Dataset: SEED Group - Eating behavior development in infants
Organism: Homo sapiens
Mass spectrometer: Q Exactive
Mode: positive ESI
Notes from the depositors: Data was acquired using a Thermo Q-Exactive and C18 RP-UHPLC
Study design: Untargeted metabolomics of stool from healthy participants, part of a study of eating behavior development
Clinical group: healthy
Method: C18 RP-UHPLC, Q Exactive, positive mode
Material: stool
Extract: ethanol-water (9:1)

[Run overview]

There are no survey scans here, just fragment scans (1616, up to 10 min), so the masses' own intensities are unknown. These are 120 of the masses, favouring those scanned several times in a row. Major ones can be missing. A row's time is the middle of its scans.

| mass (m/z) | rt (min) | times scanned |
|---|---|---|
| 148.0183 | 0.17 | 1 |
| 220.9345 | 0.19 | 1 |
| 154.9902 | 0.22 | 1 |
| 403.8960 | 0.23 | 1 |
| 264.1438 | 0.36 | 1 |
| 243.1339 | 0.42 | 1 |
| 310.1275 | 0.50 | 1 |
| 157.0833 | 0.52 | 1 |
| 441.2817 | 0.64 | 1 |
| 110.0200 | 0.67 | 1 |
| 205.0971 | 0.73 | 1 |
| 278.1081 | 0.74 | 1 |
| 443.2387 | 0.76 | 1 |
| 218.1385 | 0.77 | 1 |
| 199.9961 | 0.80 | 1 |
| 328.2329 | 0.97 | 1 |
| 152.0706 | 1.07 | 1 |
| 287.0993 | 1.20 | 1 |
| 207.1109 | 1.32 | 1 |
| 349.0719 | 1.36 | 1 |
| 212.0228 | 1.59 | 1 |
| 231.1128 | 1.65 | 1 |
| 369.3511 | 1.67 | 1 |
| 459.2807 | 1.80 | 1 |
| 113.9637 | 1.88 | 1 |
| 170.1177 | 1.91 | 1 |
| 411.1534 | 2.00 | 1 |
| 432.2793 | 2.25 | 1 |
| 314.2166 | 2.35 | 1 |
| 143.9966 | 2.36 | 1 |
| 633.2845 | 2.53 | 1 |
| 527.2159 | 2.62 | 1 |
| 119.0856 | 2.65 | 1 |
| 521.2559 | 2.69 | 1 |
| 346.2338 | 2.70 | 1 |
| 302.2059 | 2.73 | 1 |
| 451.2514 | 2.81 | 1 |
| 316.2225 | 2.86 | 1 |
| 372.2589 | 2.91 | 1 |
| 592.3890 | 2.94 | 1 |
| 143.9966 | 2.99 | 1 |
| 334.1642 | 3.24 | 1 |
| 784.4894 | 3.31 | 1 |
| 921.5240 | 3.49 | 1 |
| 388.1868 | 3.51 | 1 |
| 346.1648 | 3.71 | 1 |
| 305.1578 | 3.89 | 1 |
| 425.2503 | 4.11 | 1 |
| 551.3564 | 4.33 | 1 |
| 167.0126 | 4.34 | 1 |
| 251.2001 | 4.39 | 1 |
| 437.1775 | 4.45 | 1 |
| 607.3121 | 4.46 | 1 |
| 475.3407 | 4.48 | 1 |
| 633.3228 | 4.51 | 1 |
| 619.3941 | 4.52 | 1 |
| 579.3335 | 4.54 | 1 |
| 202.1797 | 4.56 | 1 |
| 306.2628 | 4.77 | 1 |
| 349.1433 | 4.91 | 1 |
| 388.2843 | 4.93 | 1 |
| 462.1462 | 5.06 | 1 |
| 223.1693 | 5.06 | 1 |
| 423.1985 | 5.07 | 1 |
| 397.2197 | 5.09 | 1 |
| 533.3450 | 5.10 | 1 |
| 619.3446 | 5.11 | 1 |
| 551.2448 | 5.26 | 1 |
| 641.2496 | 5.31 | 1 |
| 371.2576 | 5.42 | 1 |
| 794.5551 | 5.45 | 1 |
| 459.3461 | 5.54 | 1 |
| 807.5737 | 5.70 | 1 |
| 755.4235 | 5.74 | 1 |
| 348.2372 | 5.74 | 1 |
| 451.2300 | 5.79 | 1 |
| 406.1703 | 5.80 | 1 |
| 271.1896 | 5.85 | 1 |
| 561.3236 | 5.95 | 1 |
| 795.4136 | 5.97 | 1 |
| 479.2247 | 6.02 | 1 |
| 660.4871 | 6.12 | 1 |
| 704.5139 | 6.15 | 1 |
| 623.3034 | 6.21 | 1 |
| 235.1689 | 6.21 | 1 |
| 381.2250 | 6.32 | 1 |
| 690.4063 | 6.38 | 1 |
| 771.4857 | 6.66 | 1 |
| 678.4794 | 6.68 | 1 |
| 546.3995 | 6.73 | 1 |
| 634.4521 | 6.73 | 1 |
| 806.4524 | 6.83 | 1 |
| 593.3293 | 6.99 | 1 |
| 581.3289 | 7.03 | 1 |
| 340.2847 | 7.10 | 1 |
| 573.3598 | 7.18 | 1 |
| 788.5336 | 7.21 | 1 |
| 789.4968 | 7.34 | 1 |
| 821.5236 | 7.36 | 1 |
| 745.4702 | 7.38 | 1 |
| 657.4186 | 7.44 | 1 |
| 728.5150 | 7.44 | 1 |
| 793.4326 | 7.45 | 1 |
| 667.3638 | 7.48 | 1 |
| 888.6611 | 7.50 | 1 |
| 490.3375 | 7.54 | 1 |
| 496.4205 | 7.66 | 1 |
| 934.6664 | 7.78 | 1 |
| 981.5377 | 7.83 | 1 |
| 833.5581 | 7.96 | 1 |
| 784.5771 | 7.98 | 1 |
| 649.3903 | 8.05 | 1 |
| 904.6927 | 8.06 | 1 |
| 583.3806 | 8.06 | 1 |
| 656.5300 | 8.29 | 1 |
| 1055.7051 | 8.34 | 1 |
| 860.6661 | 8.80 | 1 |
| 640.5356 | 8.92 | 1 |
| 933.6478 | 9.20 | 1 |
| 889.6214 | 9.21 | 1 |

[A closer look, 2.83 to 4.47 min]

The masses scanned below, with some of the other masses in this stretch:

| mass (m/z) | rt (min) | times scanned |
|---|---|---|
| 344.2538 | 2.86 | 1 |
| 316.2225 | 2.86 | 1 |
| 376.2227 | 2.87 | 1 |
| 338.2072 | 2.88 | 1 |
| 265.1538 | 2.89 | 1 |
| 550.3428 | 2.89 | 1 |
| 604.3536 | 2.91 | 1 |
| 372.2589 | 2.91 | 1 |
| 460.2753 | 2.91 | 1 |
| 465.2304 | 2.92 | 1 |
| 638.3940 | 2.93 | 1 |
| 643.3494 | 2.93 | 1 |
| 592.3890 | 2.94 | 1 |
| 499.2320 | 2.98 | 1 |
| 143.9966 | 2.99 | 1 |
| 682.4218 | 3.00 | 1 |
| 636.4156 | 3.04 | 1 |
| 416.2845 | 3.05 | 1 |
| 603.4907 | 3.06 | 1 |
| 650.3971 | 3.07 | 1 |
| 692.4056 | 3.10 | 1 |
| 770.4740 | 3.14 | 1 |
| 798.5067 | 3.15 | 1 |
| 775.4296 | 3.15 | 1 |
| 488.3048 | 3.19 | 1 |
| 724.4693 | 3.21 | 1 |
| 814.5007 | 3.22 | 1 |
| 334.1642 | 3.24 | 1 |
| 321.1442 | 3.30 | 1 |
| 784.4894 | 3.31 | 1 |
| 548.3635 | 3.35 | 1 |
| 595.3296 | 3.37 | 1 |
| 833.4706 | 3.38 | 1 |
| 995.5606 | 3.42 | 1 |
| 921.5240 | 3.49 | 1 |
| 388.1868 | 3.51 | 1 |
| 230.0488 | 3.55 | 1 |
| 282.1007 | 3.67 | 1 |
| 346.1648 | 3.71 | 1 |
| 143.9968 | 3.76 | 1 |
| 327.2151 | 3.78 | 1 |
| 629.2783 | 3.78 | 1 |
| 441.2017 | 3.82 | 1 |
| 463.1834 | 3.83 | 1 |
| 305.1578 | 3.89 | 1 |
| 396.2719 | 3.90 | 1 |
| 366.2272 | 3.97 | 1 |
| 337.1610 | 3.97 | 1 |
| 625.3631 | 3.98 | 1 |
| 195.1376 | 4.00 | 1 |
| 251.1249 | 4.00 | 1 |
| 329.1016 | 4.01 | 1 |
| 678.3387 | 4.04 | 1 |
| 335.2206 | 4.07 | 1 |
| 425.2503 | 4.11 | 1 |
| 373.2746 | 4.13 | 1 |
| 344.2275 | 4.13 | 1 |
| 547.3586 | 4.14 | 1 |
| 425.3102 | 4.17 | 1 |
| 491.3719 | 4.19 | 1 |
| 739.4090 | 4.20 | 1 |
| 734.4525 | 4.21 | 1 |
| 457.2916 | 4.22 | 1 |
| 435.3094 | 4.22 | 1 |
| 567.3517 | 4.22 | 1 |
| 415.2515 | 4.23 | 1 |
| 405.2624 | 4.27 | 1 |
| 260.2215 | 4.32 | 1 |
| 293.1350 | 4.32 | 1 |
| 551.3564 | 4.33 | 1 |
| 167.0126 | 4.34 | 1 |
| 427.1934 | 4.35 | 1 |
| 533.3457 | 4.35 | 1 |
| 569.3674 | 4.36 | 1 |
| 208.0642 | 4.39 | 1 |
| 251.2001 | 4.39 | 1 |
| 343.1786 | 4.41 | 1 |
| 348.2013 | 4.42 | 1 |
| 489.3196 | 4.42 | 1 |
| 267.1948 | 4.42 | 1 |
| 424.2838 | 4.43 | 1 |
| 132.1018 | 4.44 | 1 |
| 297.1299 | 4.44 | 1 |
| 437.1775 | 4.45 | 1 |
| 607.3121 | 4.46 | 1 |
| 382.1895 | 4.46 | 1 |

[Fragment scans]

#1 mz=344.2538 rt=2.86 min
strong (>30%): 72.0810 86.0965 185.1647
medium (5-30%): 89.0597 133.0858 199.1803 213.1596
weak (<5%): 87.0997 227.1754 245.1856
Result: Ion C17H34N3O4+, likely [M+H]+ of C17H33N3O4; structure open. Class: Polypeptides.
Peak assignments:
m/z 72.0810 C4H10N+
m/z 86.0965 C5H12N+
m/z 185.1647 C10H21N2O+ (loss of C7H13NO3)
m/z 199.1803 C11H23N2O+ (loss of C6H11NO3)
m/z 213.1596 C11H21N2O2+ (loss of C6H13NO2)
m/z 227.1754 C12H23N2O2+ (loss of C5H11NO2)
Chance of each structure for C17H33N3O4 [M+H]+:
Val-Ile-Ile, CCC(C)C(NC(=O)C(NC(=O)C(N)C(C)C)C(C)CC)C(=O)O: 6%
Val-Ile-Leu, CCC(C)C(NC(=O)C(N)C(C)C)C(=O)NC(CC(C)C)C(=O)O: 4%
Val-Leu-Ile, CCC(C)C(NC(=O)C(CC(C)C)NC(=O)C(N)C(C)C)C(=O)O: 3%
something else: 87%

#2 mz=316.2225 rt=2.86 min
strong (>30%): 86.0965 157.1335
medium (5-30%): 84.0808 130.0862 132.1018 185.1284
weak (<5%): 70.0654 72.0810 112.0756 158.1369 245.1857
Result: Ion C15H30N3O4+, likely [M+H]+ of C15H29N3O4; structure open.
Peak assignments:
m/z 72.0810 C4H10N+
m/z 84.0808 C5H10N+
m/z 86.0965 C5H12N+
m/z 112.0756 C6H10NO+
m/z 130.0862 C6H12NO2+ (loss of C9H18N2O2)
m/z 132.1018 C6H14NO2+ (loss of C9H16N2O2)
m/z 157.1335 C8H17N2O+ (loss of C7H13NO3)
m/z 185.1284 C9H17N2O2+ (loss of C6H13NO2)
m/z 245.1857 C12H25N2O3+ (loss of C3H5NO)
Chance of each structure for C15H29N3O4 [M+H]+:
Ala-Ile-Ile, CCC(C)C(NC(=O)C(NC(=O)C(C)N)C(C)CC)C(=O)O: 8%
Ala-Ile-Leu, CCC(C)C(NC(=O)C(C)N)C(=O)NC(CC(C)C)C(=O)O: 6%
Ala-Leu-Ile, CCC(C)C(NC(=O)C(CC(C)C)NC(=O)C(C)N)C(=O)O: 5%
Ala-Leu-Leu, CC(C)CC(NC(=O)C(CC(C)C)NC(=O)C(C)N)C(=O)O: 3%
something else: 78%

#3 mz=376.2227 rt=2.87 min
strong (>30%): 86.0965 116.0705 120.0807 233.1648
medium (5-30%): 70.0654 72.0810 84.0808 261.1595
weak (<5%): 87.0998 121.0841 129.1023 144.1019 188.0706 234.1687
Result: [M+H]+ of C20H29N3O4; a weak lead is Leu-Phe-Pro, CC(C)CC(N)C(=O)NC(Cc1ccccc1)C(=O)N1CCCC1C(=O)O or something close to it.
Peak assignments:
m/z 70.0654 C4H8N+
m/z 72.0810 C4H10N+
m/z 84.0808 C5H10N+
m/z 86.0965 C5H12N+
m/z 116.0705 C5H10NO2+
m/z 120.0807 C8H10N+
m/z 144.1019 C7H14NO2+
m/z 233.1648 C14H21N2O+ (loss of C6H9NO3)
m/z 261.1595 C15H21N2O2+ (loss of C5H9NO2)
Chance of each structure for C20H29N3O4 [M+H]+:
Leu-Phe-Pro, CC(C)CC(N)C(=O)NC(Cc1ccccc1)C(=O)N1CCCC1C(=O)O: 25%
Ile-Phe-Pro, CCC(C)C(N)C(=O)NC(Cc1ccccc1)C(=O)N1CCCC1C(=O)O: 9%
Phe-Leu-Pro, CC(C)CC(NC(=O)C(N)Cc1ccccc1)C(=O)N1CCCC1C(=O)O: 4%
Phe-Ile-Pro, CCC(C)C(NC(=O)C(N)Cc1ccccc1)C(=O)N1CCCC1C(=O)O: 4%
something else: 58%

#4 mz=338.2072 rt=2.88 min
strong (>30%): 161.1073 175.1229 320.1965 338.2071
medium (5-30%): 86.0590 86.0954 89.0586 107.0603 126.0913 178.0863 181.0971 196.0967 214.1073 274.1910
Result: Ion C17H28N3O4+, likely [M+H]+ of C17H27N3O4; structure open.
Peak assignments:
m/z 86.0954 C5H12N+
m/z 107.0603 C6H7N2+
m/z 126.0913 C7H12NO+
m/z 161.1073 C10H13N2+ (loss of C7H15NO4)
m/z 175.1229 C11H15N2+ (loss of C6H13NO4)
m/z 178.0863 C10H12NO2+ (loss of C7H16N2O2)
m/z 181.0971 C9H13N2O2+ (loss of C8H15NO2)
m/z 196.0967 C10H14NO3+ (loss of C7H14N2O)
m/z 214.1073 C10H16NO4+ (loss of C7H12N2)
m/z 274.1910 C16H24N3O+ (loss of CH2O2 + H2O)
m/z 320.1965 C17H26N3O3+ (loss of H2O)
m/z 338.2071 precursor

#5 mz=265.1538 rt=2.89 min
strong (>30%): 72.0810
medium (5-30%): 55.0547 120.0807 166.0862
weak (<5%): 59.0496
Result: [M+H]+, C14H20N2O3, C(N)(C(=O)NC(Cc1ccccc1)C(=O)O)C(C)C, Valylphenylalanine [level 2]. Class: Organic acids and derivatives / Carboxylic acids and derivatives.
Peak assignments:
m/z 55.0547 C4H7+
m/z 72.0810 C4H10N+ valine immonium
m/z 120.0807 C8H10N+ phenylalanine immonium
m/z 166.0862 C9H12NO2+ (loss of C5H9NO)

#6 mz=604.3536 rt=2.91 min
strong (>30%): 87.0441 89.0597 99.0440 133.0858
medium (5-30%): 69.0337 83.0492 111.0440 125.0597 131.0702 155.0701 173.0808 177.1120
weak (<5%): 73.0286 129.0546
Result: Ion C26H54NO14+, likely [M+NH4]+ of C26H50O14; structure open.
Peak assignments:
m/z 69.0337 C4H5O+
m/z 73.0286 C3H5O2+
m/z 83.0492 C5H7O+
m/z 87.0441 C4H7O2+
m/z 89.0597 C4H9O2+
m/z 99.0440 C5H7O2+
m/z 111.0440 C6H7O2+
m/z 125.0597 C7H9O2+
m/z 129.0546 C6H9O3+
m/z 131.0702 C6H11O3+
m/z 155.0701 C8H11O3+
m/z 173.0808 C8H13O4+
m/z 177.1120 C8H17O4+

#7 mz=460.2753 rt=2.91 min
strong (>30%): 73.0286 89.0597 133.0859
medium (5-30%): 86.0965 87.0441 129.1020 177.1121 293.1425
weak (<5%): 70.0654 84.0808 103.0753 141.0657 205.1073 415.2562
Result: Ion C19H42NO11+, likely [M+NH4]+ of C19H38O11; structure open. Class: Carboxylic acids and derivatives.
Peak assignments:
m/z 73.0286 C3H5O2+
m/z 87.0441 C4H7O2+
m/z 89.0597 C4H9O2+
m/z 103.0753 C5H11O2+
m/z 177.1121 C8H17O4+
m/z 205.1073 C9H17O5+
Chance of each structure for C19H38O11 [M+NH4]+:
O=COCCOCCOCCOCCOCCOCCOCCOCCOCCO (in silico): 21%
something else: 79%

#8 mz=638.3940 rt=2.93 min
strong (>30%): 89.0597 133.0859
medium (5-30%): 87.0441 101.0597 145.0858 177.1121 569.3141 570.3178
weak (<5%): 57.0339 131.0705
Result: Ion C27H60NO15+, likely [M+NH4]+ of C27H56O15; structure open. Class: Glycerolipids.
Peak assignments:
m/z 87.0441 C4H7O2+
m/z 89.0597 C4H9O2+
m/z 101.0597 C5H9O2+
m/z 145.0858 C7H13O3+
m/z 177.1121 C8H17O4+
Chance of each structure for C27H56O15 [M+NH4]+:
OCCOCCOCCOCCOCCOCCOCCOCCOCCOCCOCCOCOCCOCCO: 11%
OCCOCCOCCOCCOCCOCCOCC(O)COCCOCCOCCOCCOCCOCCO (in silico): 10%
something else: 79%

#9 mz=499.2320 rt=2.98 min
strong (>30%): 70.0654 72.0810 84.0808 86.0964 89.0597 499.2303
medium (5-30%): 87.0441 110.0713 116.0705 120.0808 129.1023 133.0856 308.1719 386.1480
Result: Low-mass fragments fit 129.1023 C6H13N2O+, 120.0808 C8H10N+, 116.0705 C5H10NO2+, 89.0597 C4H9O2+, 87.0441 C4H7O2+, 86.0964 C5H12N+, 84.0808 C5H10N+, 72.0810 C4H10N+, 70.0654 C4H8N+. Often a marker: 120.0808 (phenylalanine immonium), 89.0597 (polyethylene glycol unit), 86.0964 (leucine or isoleucine immonium); isomers are possible. No confident formula. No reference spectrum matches.

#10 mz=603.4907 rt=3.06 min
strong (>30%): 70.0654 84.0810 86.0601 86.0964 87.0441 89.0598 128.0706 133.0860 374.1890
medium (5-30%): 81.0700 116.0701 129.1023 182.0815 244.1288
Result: Low-mass fragments fit 129.1023 C6H13N2O+, 128.0706 C6H10NO2+, 116.0701 C5H10NO2+, 89.0598 C4H9O2+, 87.0441 C4H7O2+, 86.0964 C5H12N+, 86.0601 C4H8NO+, 84.0810 C5H10N+, 81.0700 C6H9+, 70.0654 C4H8N+. Often a marker: 89.0598 (polyethylene glycol unit), 86.0964 (leucine or isoleucine immonium), 84.0810 (lysine or pipecolate immonium); isomers are possible. No confident formula. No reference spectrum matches.

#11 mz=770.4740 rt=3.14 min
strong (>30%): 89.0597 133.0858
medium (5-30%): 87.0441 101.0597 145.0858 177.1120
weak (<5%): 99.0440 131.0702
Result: Ion C33H72NO18+, likely [M+NH4]+ of C33H68O18; structure open.
Peak assignments:
m/z 87.0441 C4H7O2+
m/z 89.0597 C4H9O2+
m/z 101.0597 C5H9O2+
m/z 145.0858 C7H13O3+
m/z 177.1120 C8H17O4+
Chance of each structure for C33H68O18 [M+NH4]+:
OCCOCCOCCOCCOCCOCC(COCCOCCOCCOCCOCCO)OCCOCCOCCOCCOCCO: 13%
something else: 87%

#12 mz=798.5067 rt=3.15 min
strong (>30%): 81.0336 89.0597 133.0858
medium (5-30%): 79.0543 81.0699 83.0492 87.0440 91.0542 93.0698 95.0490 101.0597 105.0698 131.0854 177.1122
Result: Low-mass fragments fit 131.0854 C10H11+, 105.0698 C8H9+, 101.0597 C5H9O2+, 93.0698 C7H9+, 91.0542 C7H7+, 89.0597 C4H9O2+, 87.0440 C4H7O2+, 83.0492 C5H7O+, 81.0699 C6H9+, 81.0336 C5H5O+, 79.0543 C6H7+. Often a marker: 89.0597 (polyethylene glycol unit); isomers are possible. No confident formula. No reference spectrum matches.

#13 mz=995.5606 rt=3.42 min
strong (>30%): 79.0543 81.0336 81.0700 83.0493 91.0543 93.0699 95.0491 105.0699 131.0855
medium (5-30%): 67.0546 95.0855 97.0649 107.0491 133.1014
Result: Low-mass fragments fit 131.0855 C10H11+, 107.0491 C7H7O+, 105.0699 C8H9+, 97.0649 C6H9O+, 95.0855 C7H11+, 95.0491 C6H7O+, 93.0699 C7H9+, 91.0543 C7H7+, 83.0493 C5H7O+, 81.0700 C6H9+, 81.0336 C5H5O+, 79.0543 C6H7+, 67.0546 C5H7+. Often a marker: 91.0543 (benzyl or tropylium); isomers are possible. No confident formula. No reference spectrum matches.

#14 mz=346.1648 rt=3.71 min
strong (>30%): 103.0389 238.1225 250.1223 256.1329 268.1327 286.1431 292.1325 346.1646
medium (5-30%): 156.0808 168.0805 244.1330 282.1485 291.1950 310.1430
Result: Ion C19H24NO5+, likely [M+H]+ of C19H23NO5; structure open.
Peak assignments:
m/z 103.0389 C4H7O3+
m/z 156.0808 C11H10N+ (loss of C8H14O5)
m/z 168.0805 C12H10N+ (loss of C7H14O5)
m/z 238.1225 C16H16NO+ (loss of C3H8O4)
m/z 244.1330 C15H18NO2+ (loss of C4H6O3)
m/z 250.1223 C17H16NO+
m/z 256.1329 C16H18NO2+ (loss of C3H6O3)
m/z 268.1327 C17H18NO2+ (loss of C2H6O3)
m/z 282.1485 C18H20NO2+ (loss of CH2O2 + H2O)
m/z 286.1431 C17H20NO3+ (loss of C2H4O2)
m/z 292.1325 C19H18NO2+ (loss of 3 H2O)
m/z 310.1430 C19H20NO3+ (loss of 2 H2O)
m/z 346.1646 precursor

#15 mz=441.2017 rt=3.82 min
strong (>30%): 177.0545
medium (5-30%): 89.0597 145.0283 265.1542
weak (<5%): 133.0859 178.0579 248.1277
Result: C24H28N2O6, [M+H]+: Diferuloyl putrescine or an isomer (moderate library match). N(CCCCNC(=O)C=Cc1ccc(O)c(OC)c1)C(=O)C=Cc1ccc(O)c(OC)c1. (Benzenoids > Phenols).
Peak assignments:
m/z 145.0283 C9H5O2+
m/z 177.0545 C10H9O3+
m/z 248.1277 C14H18NO3+ (loss of C10H11NO3)
m/z 265.1542 C14H21N2O3+ (loss of C10H8O3)

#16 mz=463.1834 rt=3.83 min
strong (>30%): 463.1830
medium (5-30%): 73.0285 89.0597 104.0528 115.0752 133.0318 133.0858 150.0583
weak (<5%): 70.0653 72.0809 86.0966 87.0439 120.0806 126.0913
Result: Elutes with scan 15, and the two masses fit one molecule, C24H28N2O6, as [M+H]+ there and [M+Na]+ here. The ion is then C24H28N2NaO6+.
Peak assignments:
m/z 70.0653 C4H8N+
m/z 72.0809 C4H10N+
m/z 73.0285 C3H5O2+
m/z 86.0966 C5H12N+
m/z 87.0439 C4H7O2+
m/z 115.0752 C6H11O2+
m/z 120.0806 C8H10N+
m/z 126.0913 C7H12NO+
m/z 463.1830 precursor

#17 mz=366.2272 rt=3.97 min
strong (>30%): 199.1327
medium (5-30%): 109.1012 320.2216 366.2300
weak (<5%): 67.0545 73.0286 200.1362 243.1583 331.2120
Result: The ion is C20H32NO5+.
Peak assignments:
m/z 73.0286 C3H5O2+
m/z 109.1012 C8H13+
m/z 199.1327 C11H19O3+ (loss of C9H13NO2)
m/z 320.2216 C19H30NO3+ (loss of CH2O2)
m/z 366.2300 precursor

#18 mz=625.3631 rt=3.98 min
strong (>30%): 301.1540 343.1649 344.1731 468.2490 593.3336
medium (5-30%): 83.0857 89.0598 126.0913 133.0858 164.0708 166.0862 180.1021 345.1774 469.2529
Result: Ion C34H49N4O7+, likely [M+H]+ of C34H48N4O7; structure open. Class: Tetrapyrroles and derivatives.
Peak assignments:
m/z 83.0857 C6H11+
m/z 126.0913 C7H12NO+
m/z 164.0708 C9H10NO2+
m/z 166.0862 C9H12NO2+
m/z 180.1021 C10H14NO2+
m/z 301.1540 C17H21N2O3+
m/z 343.1649 C19H23N2O4+
m/z 344.1731 C19H24N2O4+•
m/z 468.2490 C26H34N3O5+ (loss of C8H15NO2)
m/z 593.3336 C33H45N4O6+ (loss of CH4O)

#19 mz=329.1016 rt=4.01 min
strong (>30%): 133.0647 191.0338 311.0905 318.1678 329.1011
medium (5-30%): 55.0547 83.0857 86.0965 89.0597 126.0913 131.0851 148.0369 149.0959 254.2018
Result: Neutral losses: H2O to 311.0905. Low-mass fragments fit 131.0851 C10H11+, 89.0597 C4H9O2+, 86.0965 C5H12N+, 83.0857 C6H11+, 55.0547 C4H7+. Often a marker: 89.0597 (polyethylene glycol unit); isomers are possible. No confident formula. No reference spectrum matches.

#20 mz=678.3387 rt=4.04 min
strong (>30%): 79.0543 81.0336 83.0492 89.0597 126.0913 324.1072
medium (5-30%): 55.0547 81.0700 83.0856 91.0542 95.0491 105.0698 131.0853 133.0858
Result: Low-mass fragments fit 131.0853 C10H11+, 105.0698 C8H9+, 91.0542 C7H7+, 89.0597 C4H9O2+, 83.0856 C6H11+, 83.0492 C5H7O+, 81.0700 C6H9+, 81.0336 C5H5O+, 79.0543 C6H7+, 55.0547 C4H7+. Often a marker: 91.0542 (benzyl or tropylium), 89.0597 (polyethylene glycol unit); isomers are possible. Formula candidates: C35H53NO10P+, score 0.10. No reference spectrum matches.

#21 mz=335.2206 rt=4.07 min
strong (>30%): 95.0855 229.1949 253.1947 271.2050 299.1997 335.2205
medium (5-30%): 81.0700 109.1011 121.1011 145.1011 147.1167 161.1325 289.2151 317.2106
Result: Ion C20H31O4+, likely [M+H]+ of C20H30O4; structure open.
Peak assignments:
m/z 81.0700 C6H9+
m/z 95.0855 C7H11+
m/z 109.1011 C8H13+
m/z 145.1011 C11H13+ (loss of C9H18O4)
m/z 147.1167 C11H15+ (loss of C9H16O4)
m/z 161.1325 C12H17+ (loss of C8H14O4)
m/z 229.1949 C17H25+ (loss of C3H6O4)
m/z 253.1947 C19H25+
m/z 271.2050 C19H27O+ (loss of CH2O2 + H2O)
m/z 289.2151 C19H29O2+ (loss of CH2O2)
m/z 299.1997 C20H27O2+ (loss of 2 H2O)
m/z 317.2106 C20H29O3+ (loss of H2O)
m/z 335.2205 precursor
Chance of each structure for C20H30O4 [M+H]+:
C=CC1(C)CC(O)C2(CCC3C(C)(C(=O)O)CCCC3(C)C2=O)C1: 17%
something else: 83%

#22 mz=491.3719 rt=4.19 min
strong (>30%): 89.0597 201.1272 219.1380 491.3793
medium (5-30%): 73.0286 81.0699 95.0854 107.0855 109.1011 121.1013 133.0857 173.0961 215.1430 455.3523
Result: Neutral losses: 2 H2O to 455.3523. Low-mass fragments fit 109.1011 C8H13+, 107.0855 C8H11+, 95.0854 C7H11+, 89.0597 C4H9O2+, 81.0699 C6H9+, 73.0286 C3H5O2+. Often a marker: 89.0597 (polyethylene glycol unit); isomers are possible. No confident formula. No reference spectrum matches. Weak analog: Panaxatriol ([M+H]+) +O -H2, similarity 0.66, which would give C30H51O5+.

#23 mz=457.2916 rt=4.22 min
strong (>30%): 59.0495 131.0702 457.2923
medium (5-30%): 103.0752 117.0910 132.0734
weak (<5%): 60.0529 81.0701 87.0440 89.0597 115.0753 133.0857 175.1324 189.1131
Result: The ion is C26H42NaO5+. Another ion of the same compound would help confirm this.
Peak assignments:
m/z 59.0495 C3H7O+
m/z 87.0440 C4H7O2+
m/z 103.0752 C5H11O2+
m/z 115.0753 C6H11O2+
m/z 117.0910 C6H13O2+
m/z 131.0702 C6H11O3+
m/z 189.1131 C9H17O4+
m/z 457.2923 precursor

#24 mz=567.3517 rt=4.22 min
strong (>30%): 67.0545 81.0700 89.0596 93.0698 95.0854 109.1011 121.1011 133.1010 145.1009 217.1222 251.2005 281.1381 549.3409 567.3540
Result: Ion C31H51O9+, likely [M+H]+ of C31H50O9; structure open.
Peak assignments:
m/z 67.0545 C5H7+
m/z 81.0700 C6H9+
m/z 93.0698 C7H9+
m/z 95.0854 C7H11+
m/z 109.1011 C8H13+
m/z 145.1009 C11H13+
m/z 217.1222 C14H17O2+
m/z 251.2005 C16H27O2+
m/z 281.1381 C15H21O5+
m/z 549.3409 C31H49O8+ (loss of H2O)
m/z 567.3540 precursor
Chance of each structure for C31H50O9 [M+H]+:
CC1(CO)C2CC3(C(C=O)CCC13)C(OC(=O)CCCCCCCC(O)C(O)CCCCCCO)C=C2C(=O)O: 44%
CC1(C)C2CC3(C(C=O)CCC13)C(O)C(OC(=O)CCCCCCCC(O)C(O)CCCCCCO)=C2C(=O)O (in silico): 3%
something else: 53%

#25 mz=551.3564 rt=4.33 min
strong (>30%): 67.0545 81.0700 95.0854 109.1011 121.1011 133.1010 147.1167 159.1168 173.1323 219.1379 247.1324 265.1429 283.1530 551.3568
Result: The ion is C31H51O8+.
Peak assignments:
m/z 67.0545 C5H7+
m/z 81.0700 C6H9+
m/z 95.0854 C7H11+
m/z 109.1011 C8H13+
m/z 147.1167 C11H15+
m/z 159.1168 C12H15+
m/z 173.1323 C13H17+
m/z 219.1379 C14H19O2+
m/z 247.1324 C15H19O3+
m/z 265.1429 C15H21O4+
m/z 283.1530 C15H23O5+
m/z 551.3568 precursor

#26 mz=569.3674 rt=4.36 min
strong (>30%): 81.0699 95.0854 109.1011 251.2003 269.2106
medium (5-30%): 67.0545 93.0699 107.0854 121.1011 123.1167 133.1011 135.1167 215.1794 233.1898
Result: Ion C31H53O9+, likely [M+H]+ of C31H52O9; structure open.
Peak assignments:
m/z 67.0545 C5H7+
m/z 81.0699 C6H9+
m/z 93.0699 C7H9+
m/z 95.0854 C7H11+
m/z 107.0854 C8H11+
m/z 109.1011 C8H13+
m/z 123.1167 C9H15+
m/z 135.1167 C10H15+
m/z 215.1794 C16H23+
m/z 233.1898 C16H25O+
m/z 251.2003 C16H27O2+
m/z 269.2106 C16H29O3+

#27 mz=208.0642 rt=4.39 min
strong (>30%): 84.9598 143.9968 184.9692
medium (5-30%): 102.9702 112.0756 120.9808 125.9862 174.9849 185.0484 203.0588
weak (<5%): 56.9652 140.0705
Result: Reads as calcium adduct ion (CaC9H14NO2+).

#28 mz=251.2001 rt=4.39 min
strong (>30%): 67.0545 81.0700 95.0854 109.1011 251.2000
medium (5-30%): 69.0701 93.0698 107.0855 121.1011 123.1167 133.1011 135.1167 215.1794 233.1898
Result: The ion is C16H27O2+. Class: Fatty Acyls.
Peak assignments:
m/z 67.0545 C5H7+ (loss of C11H20O2)
m/z 69.0701 C5H9+ (loss of C11H18O2)
m/z 81.0700 C6H9+ (loss of C10H18O2)
m/z 93.0698 C7H9+ (loss of C9H18O2)
m/z 95.0854 C7H11+ (loss of C9H16O2)
m/z 107.0855 C8H11+ (loss of C8H16O2)
m/z 109.1011 C8H13+ (loss of C8H14O2)
m/z 123.1167 C9H15+ (loss of C7H12O2)
m/z 135.1167 C10H15+ (loss of C6H12O2)
m/z 215.1794 C16H23+ (loss of 2 H2O)
m/z 233.1898 C16H25O+ (loss of H2O)
m/z 251.2000 precursor

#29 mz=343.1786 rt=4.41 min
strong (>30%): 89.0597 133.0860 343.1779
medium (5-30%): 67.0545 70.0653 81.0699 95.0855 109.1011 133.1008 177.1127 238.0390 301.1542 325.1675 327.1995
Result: Neutral losses: H2O to 325.1675. Low-mass fragments fit 109.1011 C8H13+, 95.0855 C7H11+, 89.0597 C4H9O2+, 81.0699 C6H9+, 70.0653 C4H8N+, 67.0545 C5H7+. Often a marker: 89.0597 (polyethylene glycol unit); isomers are possible. Formula candidates: C16H28N2O4P+, score 0.36. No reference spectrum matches.

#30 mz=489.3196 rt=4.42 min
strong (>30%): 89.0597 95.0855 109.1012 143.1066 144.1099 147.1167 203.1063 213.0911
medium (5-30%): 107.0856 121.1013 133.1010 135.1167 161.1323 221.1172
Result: Low-mass fragments fit 161.1323 C12H17+, 147.1167 C11H15+, 135.1167 C10H15+, 109.1012 C8H13+, 107.0856 C8H11+, 95.0855 C7H11+, 89.0597 C4H9O2+. Often a marker: 89.0597 (polyethylene glycol unit); isomers are possible. No confident formula. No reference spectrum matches.

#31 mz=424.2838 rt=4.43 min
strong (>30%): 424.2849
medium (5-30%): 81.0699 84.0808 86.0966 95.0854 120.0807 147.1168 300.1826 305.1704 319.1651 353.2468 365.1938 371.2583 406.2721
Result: Tentative composition C27H38NO3+.
Peak assignments:
m/z 81.0699 C6H9+
m/z 84.0808 C5H10N+
m/z 86.0966 C5H12N+
m/z 95.0854 C7H11+
m/z 120.0807 C8H10N+
m/z 147.1168 C11H15+
m/z 353.2468 C24H33O2+ (loss of C3H5NO)
m/z 371.2583 C24H35O3+ (loss of C3H3N)
m/z 406.2721 C27H36NO2+ (loss of H2O)
m/z 424.2849 precursor
Chance of each structure for C27H37NO3 [M+H]+:
CC1c2ccc3c(c2C2(O)CC4CCC1N2C4)CC1C3CC(O)C2CC(O)CCC21C: 31%
something else: 69%

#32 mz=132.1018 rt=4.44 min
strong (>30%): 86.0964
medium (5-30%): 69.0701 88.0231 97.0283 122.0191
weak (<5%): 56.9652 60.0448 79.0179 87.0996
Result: [M+H]+ of C6H13NO2; a weak lead is Leucine, CC(C)CC(N)C(=O)O or something close to it. Class: Carboxylic acids and derivatives.
Peak assignments:
m/z 69.0701 C5H9+ (loss of CH5NO2)
m/z 86.0964 C5H12N+ (loss of CH2O2)

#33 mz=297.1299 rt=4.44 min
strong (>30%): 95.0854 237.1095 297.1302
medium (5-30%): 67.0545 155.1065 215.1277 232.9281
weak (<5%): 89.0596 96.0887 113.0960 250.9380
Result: Ion C13H22NaO6+, likely [M+Na]+ of C13H22O6; structure open.
Peak assignments:
m/z 67.0545 C5H7+
m/z 95.0854 C7H11+
m/z 113.0960 C7H13O+ (loss of C6H9NaO5)
m/z 155.1065 C9H15O2+ (loss of C4H7NaO4)
m/z 215.1277 C11H19O4+ (loss of C2H3NaO2)
m/z 237.1095 C11H18NaO4+ (loss of C2H4O2)
m/z 297.1302 precursor
Chance of each structure for C13H22O6 [M+Na]+:
(3,5-diacetyloxy-2,4-dimethylpentyl) acetate, CC(=O)OCC(C)C(OC(C)=O)C(C)COC(C)=O: 5%
2,2-bis(acetyloxymethyl)pentyl acetate, CCCC(COC(C)=O)(COC(C)=O)COC(C)=O: 5%
4,7-diacetyloxyheptyl acetate, CC(=O)OCCCC(CCCOC(C)=O)OC(C)=O: 4%
something else: 86%

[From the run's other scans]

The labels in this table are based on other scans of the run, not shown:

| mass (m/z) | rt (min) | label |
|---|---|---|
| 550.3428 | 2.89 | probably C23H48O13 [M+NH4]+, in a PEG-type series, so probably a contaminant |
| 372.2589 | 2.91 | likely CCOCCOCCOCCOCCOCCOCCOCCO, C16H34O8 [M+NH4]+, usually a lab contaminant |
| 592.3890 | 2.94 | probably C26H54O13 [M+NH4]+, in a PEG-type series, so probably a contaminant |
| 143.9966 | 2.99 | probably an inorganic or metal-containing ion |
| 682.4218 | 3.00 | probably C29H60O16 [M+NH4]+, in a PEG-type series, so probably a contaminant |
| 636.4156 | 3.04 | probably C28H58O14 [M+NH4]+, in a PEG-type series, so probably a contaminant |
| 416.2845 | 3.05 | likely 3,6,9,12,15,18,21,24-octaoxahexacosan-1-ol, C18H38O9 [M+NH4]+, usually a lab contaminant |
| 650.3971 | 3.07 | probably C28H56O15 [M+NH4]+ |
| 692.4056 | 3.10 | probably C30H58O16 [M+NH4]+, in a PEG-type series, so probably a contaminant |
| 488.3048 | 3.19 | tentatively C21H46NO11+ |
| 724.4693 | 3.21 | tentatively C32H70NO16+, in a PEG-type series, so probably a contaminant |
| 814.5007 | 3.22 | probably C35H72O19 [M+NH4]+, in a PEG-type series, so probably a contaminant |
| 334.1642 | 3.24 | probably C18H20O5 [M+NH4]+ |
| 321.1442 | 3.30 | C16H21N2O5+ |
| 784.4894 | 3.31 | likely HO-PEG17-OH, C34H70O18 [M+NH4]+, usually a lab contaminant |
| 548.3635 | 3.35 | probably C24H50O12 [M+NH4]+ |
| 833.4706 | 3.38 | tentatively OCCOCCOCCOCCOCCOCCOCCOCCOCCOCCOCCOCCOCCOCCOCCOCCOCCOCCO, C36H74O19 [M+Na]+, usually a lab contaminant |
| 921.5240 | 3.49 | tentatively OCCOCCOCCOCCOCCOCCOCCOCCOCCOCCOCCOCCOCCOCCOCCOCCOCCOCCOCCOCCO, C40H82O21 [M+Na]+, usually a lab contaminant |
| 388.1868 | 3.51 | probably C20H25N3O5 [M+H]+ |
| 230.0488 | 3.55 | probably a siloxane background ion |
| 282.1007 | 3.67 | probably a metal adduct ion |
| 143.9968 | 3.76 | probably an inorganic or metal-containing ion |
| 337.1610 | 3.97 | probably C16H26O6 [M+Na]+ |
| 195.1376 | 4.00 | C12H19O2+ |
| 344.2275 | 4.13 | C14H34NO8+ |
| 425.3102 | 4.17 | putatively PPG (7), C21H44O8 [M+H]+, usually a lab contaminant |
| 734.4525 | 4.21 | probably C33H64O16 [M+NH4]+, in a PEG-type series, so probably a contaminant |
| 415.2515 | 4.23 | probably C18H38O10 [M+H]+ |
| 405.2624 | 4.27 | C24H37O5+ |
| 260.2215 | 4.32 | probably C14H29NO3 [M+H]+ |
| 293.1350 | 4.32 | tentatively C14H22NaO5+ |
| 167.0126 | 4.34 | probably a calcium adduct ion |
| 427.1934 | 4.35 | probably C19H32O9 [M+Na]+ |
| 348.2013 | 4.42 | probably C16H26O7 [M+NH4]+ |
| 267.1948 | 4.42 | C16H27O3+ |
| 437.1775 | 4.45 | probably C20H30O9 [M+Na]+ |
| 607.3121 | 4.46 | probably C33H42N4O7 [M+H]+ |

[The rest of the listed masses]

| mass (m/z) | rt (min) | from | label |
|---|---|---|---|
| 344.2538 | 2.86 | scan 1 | probably C17H33N3O4 [M+H]+ |
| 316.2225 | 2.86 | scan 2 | probably C15H29N3O4 [M+H]+ |
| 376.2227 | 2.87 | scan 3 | tentatively Leu-Phe-Pro or an isomer, C20H29N3O4 [M+H]+ |
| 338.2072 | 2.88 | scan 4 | probably C17H27N3O4 [M+H]+ |
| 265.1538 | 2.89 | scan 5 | putatively Valylphenylalanine, C14H20N2O3 [M+H]+ |
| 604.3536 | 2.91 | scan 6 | probably C26H50O14 [M+NH4]+, in a PEG-type series, so probably a contaminant |
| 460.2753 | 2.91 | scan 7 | probably C19H38O11 [M+NH4]+ |
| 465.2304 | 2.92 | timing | probably [M+Na]+ of the molecule that gives 460.2753 (C19H38O11) |
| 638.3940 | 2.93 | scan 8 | probably C27H56O15 [M+NH4]+, in a PEG-type series, so probably a contaminant |
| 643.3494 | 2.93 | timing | probably [M+Na]+ of the molecule that gives 638.3940 (C27H56O15), in a PEG-type series, so probably a contaminant |
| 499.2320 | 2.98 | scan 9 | unknown |
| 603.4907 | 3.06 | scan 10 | unknown |
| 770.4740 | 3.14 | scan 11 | probably C33H68O18 [M+NH4]+, in a PEG-type series, so probably a contaminant |
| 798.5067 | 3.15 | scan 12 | unknown |
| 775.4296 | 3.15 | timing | probably [M+Na]+ of the molecule that gives 770.4740 (C33H68O18), in a PEG-type series, so probably a contaminant |
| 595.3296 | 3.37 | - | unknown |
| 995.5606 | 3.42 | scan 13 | unknown |
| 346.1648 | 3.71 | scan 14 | probably C19H23NO5 [M+H]+ |
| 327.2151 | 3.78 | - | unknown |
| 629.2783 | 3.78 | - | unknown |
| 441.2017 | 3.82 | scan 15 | tentatively Diferuloyl putrescine or an isomer, C24H28N2O6 [M+H]+ |
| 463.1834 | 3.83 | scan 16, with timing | probably [M+Na]+ of the molecule that gives 441.2017 (tentatively Diferuloyl putrescine or an isomer) |
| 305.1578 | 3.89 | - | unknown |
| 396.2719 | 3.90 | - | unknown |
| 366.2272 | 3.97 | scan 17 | C20H32NO5+ |
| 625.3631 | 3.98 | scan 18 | probably C34H48N4O7 [M+H]+ |
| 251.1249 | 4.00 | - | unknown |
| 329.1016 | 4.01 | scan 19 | unknown |
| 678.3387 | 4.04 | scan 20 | unknown |
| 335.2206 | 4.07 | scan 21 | probably C20H30O4 [M+H]+ |
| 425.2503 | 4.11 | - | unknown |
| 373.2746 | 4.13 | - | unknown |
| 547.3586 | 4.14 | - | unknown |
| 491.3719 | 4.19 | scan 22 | unknown |
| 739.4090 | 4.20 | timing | probably [M+Na]+ of the molecule that gives 734.4525 (C33H64O16), in a PEG-type series, so probably a contaminant |
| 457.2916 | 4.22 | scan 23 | probably C26H42NaO5+ |
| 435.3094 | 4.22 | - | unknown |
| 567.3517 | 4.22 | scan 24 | probably C31H50O9 [M+H]+ |
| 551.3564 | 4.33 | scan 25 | C31H51O8+ |
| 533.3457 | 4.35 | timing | probably [M+H-2H2O]+ of the molecule that gives 569.3674 (C31H52O9) |
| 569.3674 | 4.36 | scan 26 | probably C31H52O9 [M+H]+ |
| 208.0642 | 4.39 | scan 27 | probably a calcium adduct ion |
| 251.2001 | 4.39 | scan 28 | C16H27O2+ |
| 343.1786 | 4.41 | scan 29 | unknown |
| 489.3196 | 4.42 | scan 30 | unknown |
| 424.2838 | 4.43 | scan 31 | tentatively C27H38NO3+ |
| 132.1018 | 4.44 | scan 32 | tentatively Leucine or an isomer, C6H13NO2 [M+H]+ |
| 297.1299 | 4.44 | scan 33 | probably C13H22O6 [M+Na]+ |
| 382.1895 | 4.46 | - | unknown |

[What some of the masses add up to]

- At 2.91 min, 2 masses probably come from one molecule, C19H38O11: 460.2753 [M+NH4]+ and 465.2304 [M+Na]+.
- At 2.93 min, 2 masses probably come from one molecule, C27H56O15, in a PEG-type series, so probably a contaminant: 638.3940 [M+NH4]+ and 643.3494 [M+Na]+.
- At 3.14 min, 2 masses probably come from one molecule, C33H68O18, in a PEG-type series, so probably a contaminant: 770.4740 [M+NH4]+ and 775.4296 [M+Na]+.
- At 3.82 min, 2 masses probably come from one molecule, tentatively Diferuloyl putrescine or an isomer (C24H28N2O6): 441.2017 [M+H]+ and 463.1834 [M+Na]+.
- At 4.21 min, 2 masses probably come from one molecule, C33H64O16, in a PEG-type series, so probably a contaminant: 734.4525 [M+NH4]+ and 739.4090 [M+Na]+.
- At 4.36 min, 2 masses probably come from one molecule, C31H52O9: 569.3674 [M+H]+ and 533.3457 [M+H-2H2O]+.